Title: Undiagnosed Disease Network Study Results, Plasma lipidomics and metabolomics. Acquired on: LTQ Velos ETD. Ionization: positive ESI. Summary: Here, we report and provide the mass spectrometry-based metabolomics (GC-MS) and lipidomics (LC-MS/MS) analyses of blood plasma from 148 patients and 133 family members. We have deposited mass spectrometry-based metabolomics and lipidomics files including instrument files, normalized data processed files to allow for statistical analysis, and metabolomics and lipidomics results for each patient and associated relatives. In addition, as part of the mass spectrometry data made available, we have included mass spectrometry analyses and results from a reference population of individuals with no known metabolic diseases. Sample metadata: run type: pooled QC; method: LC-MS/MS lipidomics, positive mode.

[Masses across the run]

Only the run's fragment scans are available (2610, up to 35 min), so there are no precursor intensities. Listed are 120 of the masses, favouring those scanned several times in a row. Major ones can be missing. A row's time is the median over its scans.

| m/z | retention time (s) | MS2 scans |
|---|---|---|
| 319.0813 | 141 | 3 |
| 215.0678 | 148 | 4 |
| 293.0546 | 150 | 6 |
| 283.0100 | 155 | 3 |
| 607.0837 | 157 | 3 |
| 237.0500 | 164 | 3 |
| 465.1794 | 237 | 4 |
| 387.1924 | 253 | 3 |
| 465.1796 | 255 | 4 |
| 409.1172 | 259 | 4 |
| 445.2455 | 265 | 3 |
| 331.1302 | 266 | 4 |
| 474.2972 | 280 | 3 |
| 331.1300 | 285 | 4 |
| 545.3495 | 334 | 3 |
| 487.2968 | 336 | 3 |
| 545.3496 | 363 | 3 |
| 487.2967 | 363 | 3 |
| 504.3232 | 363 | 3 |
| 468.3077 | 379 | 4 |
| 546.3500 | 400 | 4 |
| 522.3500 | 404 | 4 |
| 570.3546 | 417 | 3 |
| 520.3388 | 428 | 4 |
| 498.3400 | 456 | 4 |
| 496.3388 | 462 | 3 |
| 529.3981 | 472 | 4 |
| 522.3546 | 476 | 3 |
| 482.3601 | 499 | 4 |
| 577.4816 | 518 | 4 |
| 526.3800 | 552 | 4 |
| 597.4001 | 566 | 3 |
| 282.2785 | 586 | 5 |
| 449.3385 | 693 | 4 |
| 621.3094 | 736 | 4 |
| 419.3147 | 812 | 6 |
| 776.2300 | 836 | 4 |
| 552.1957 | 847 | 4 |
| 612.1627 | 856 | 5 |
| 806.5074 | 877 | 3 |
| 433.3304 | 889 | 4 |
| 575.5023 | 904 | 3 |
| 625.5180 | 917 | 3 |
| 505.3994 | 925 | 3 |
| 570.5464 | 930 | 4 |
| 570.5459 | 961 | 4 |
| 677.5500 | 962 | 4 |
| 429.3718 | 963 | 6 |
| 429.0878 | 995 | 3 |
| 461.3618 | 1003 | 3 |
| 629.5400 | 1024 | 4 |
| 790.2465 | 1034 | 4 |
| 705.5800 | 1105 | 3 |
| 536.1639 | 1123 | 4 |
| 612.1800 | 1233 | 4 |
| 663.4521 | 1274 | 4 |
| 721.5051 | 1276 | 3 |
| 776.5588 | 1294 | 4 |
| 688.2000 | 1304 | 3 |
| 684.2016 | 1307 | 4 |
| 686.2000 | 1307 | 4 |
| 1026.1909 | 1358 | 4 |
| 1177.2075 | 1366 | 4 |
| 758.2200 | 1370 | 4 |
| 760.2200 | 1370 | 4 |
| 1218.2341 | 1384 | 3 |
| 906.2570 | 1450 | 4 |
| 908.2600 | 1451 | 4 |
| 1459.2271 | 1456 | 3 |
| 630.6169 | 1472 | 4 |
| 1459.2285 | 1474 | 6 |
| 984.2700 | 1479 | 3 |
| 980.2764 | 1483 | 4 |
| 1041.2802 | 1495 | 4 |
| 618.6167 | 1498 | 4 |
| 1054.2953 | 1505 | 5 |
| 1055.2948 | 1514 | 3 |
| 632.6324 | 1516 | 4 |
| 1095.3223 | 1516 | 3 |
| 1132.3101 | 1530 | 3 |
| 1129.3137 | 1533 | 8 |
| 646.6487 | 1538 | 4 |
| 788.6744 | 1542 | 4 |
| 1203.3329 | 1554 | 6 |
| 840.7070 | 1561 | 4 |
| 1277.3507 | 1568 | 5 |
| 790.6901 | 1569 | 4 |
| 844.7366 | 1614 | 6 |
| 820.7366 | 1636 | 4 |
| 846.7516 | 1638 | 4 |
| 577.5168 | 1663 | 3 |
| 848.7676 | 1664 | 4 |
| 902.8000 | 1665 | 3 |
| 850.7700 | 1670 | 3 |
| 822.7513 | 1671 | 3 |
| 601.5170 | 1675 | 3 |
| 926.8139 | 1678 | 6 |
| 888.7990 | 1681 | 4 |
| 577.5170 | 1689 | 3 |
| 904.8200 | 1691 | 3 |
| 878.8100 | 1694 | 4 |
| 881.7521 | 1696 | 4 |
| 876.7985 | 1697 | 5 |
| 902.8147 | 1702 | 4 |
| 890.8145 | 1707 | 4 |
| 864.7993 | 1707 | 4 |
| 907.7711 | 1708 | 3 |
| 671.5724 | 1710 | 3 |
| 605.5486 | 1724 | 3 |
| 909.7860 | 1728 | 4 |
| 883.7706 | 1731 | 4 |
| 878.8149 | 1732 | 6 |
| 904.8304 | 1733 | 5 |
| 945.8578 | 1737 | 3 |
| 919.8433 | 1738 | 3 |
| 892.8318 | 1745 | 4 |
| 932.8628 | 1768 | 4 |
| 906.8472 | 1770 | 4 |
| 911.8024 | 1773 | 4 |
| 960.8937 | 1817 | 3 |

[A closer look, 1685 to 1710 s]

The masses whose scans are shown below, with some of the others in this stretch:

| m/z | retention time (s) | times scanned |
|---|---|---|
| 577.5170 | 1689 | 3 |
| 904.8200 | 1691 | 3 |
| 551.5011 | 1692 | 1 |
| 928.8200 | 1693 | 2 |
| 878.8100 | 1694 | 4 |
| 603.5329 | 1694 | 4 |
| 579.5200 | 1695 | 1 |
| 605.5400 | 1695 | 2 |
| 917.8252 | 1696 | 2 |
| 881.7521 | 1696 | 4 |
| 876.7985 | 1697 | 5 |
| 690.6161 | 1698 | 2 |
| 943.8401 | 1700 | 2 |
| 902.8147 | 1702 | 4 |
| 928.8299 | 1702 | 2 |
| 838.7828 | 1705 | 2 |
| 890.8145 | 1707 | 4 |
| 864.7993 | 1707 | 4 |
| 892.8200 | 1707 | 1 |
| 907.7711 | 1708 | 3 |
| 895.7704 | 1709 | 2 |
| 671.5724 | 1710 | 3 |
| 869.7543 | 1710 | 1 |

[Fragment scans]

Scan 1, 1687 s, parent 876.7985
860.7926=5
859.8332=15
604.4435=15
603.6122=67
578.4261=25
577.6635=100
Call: Composition C55H106NO6+; not identified further. This scan alone may not settle the call.

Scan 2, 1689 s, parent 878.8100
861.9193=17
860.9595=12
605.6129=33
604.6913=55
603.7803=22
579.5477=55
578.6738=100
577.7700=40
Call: Ion formula probably C55H106NO6+. The selected precursor is its M+2 isotope peak.

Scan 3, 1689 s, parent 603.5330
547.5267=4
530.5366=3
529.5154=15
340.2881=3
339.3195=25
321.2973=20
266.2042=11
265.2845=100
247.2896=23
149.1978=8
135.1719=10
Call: Ion formula probably C39H71O4+.

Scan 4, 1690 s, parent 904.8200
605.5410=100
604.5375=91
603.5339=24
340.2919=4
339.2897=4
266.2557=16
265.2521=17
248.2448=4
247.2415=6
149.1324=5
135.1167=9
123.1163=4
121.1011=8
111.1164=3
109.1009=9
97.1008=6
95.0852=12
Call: Ion formula probably C57H108NO6+. The selected precursor is its M+2 isotope peak.

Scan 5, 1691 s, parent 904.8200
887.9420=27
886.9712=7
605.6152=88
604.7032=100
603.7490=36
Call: Ion formula probably C57H108NO6+. The selected precursor is its M+2 isotope peak.

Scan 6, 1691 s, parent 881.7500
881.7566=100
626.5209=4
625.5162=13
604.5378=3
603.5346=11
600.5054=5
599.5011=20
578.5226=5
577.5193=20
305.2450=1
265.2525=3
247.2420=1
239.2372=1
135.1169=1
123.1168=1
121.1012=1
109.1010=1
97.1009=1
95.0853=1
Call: Likely formula C55H102O6 ([M+Na]+, ion C55H102NaO6+). Likely class: Glycerolipids.
Fragment ions: 881.7566 C55H102NaO6+ precursor; 625.5162 C39H70NaO4+; 603.5346 C39H71O4+; 577.5193 C37H69O4+; 265.2525 C18H33O+; 135.1169 C10H15+; 109.1010 C8H13+; 95.0853 C7H11+

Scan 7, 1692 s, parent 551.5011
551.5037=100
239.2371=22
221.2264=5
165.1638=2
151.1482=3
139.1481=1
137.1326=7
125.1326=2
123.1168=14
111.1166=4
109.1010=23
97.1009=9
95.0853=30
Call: Composition C35H67O4+; not identified further. Likely class: Glycerolipids.
Fragment ions: 551.5037 C35H67O4+ precursor; 239.2371 C16H31O+; 221.2264 C16H29+; 165.1638 C12H21+; 151.1482 C11H19+; 137.1326 C10H17+; 125.1326 C9H17+; 123.1168 C9H15+; 111.1166 C8H15+; 109.1010 C8H13+; 97.1009 C7H13+; 95.0853 C7H11+

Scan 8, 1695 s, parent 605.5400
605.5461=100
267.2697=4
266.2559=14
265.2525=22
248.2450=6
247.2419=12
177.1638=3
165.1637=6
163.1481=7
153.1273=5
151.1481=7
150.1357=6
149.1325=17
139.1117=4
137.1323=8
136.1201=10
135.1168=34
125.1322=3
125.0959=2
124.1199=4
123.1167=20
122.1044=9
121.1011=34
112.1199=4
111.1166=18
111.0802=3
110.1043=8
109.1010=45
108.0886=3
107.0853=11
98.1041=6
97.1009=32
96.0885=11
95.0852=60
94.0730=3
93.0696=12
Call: Low-mass fragments fit 165.1637 C12H21+, 163.1481 C12H19+, 153.1273 C10H17O+, 151.1481 C11H19+, 149.1325 C11H17+, 139.1117 C9H15O+, 137.1323 C10H17+, 135.1168 C10H15+, 125.1322 C9H17+, 123.1167 C9H15+, 121.1011 C9H13+, 111.1166 C8H15+, 111.0802 C7H11O+, 109.1010 C8H13+, 107.0853 C8H11+, 97.1009 C7H13+, 95.0852 C7H11+, 93.0696 C7H9+. Formula candidates: C41H69N2O+, score 0.13.

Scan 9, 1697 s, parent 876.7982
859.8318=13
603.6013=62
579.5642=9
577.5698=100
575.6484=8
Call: Comes out with scan 6, and together they fit one molecule, C55H102O6, as [M+Na]+ there and [M+NH4]+ here. The ion is then C55H106NO6+.

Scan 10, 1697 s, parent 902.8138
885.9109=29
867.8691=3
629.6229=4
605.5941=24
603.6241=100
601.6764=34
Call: Composition C57H108NO6+; not identified further. This scan alone may not settle the call.

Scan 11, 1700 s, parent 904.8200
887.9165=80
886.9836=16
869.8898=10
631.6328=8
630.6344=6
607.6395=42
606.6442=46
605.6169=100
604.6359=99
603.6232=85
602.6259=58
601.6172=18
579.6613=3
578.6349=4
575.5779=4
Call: Ion formula probably C57H108NO6+. The selected precursor is its M+2 isotope peak.

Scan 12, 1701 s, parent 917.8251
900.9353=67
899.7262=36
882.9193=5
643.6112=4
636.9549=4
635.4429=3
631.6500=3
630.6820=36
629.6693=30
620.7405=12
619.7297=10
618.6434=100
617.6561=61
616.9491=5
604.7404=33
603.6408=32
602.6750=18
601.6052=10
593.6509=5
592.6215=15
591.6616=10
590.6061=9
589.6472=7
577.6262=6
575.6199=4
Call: Ion formula probably C57H109N2O6+. This ion alone may not settle the call.

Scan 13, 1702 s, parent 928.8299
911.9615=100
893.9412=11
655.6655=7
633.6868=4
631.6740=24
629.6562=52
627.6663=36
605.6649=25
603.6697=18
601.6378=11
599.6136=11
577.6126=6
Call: Composition C59H110NO6+; not identified further. This scan alone may not settle the call.

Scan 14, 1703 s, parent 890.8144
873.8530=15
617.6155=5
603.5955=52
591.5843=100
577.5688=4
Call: Ion formula probably C56H108NO6+. This scan alone may not settle the call.

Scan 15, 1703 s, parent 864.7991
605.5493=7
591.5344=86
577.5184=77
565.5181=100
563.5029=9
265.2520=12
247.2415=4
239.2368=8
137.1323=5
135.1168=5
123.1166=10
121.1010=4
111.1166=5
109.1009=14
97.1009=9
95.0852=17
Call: Level 3: TG 51:1 | C54H102O6 | [M+NH4]+.
Fragment ions: 605.5493 C39H73O4+; 591.5344 C38H71O4+; 577.5184 C37H69O4+; 565.5181 C36H69O4+; 563.5029 C36H67O4+; 265.2520 C18H33O+; 239.2368 C16H31O+; 137.1323 C10H17+; 135.1168 C10H15+; 123.1166 C9H15+; 121.1010 C9H13+; 111.1166 C8H15+; 109.1009 C8H13+; 97.1009 C7H13+; 95.0852 C7H11+

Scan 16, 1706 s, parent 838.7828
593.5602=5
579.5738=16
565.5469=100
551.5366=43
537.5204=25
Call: Composition C52H104NO6+; not identified further.

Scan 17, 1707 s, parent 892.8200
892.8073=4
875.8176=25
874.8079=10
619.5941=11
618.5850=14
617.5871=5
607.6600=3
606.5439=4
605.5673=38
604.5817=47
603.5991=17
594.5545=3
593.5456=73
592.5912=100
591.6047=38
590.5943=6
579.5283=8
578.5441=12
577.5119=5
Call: Ion formula probably C56H108NO6+. The selected precursor is its M+2 isotope peak.

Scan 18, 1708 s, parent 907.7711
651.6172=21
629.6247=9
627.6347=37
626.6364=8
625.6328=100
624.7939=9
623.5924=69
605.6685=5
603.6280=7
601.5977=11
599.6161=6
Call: Ion formula probably C57H104NaO6+.

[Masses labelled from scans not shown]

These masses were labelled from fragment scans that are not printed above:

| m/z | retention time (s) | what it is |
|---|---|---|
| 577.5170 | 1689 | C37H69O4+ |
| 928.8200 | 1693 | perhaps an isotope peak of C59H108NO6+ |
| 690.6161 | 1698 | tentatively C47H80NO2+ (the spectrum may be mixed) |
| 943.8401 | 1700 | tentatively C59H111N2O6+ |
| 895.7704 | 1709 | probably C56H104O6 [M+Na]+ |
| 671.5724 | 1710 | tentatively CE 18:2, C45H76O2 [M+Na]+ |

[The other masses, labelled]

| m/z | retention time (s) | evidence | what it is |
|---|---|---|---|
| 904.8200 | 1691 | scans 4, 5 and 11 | perhaps an isotope peak of C57H108NO6+ |
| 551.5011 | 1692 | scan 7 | C35H67O4+ |
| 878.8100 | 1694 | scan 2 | perhaps an isotope peak of C55H106NO6+ |
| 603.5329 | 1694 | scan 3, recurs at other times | tentatively C39H71O4+ (perhaps background, or a peak's tail) |
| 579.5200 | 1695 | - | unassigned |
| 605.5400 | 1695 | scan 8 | unassigned |
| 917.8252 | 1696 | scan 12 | tentatively C57H109N2O6+ |
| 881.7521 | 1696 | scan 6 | probably C55H102O6 [M+Na]+ |
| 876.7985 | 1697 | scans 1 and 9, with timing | probably [M+NH4]+ of the molecule that gives 881.7521 (C55H102O6) |
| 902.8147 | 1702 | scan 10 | probably C57H108NO6+ |
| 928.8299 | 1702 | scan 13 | probably C59H110NO6+ |
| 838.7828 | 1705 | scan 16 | probably C52H104NO6+ |
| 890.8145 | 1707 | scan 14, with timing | probably [M+NH4]+ of the molecule that gives 895.7704 (C56H104O6) |
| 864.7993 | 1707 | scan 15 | TG 51:1, C54H102O6 [M+NH4]+ |
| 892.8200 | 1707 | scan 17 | perhaps an isotope peak of C56H108NO6+ |
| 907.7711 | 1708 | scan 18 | tentatively C57H104NaO6+ |
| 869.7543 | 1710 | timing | probably [M+Na]+ of the molecule that gives 864.7993 (TG 51:1) |

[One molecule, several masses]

- At 1696 s, 2 masses probably come from one molecule, C55H102O6: 881.7521 [M+Na]+ and 876.7985 [M+NH4]+.
- At 1707 s, 2 masses probably come from one molecule, TG 51:1 (C54H102O6): 864.7993 [M+NH4]+ and 869.7543 [M+Na]+.
- At 1709 s, 2 masses probably come from one molecule, C56H104O6: 895.7704 [M+Na]+ and 890.8145 [M+NH4]+.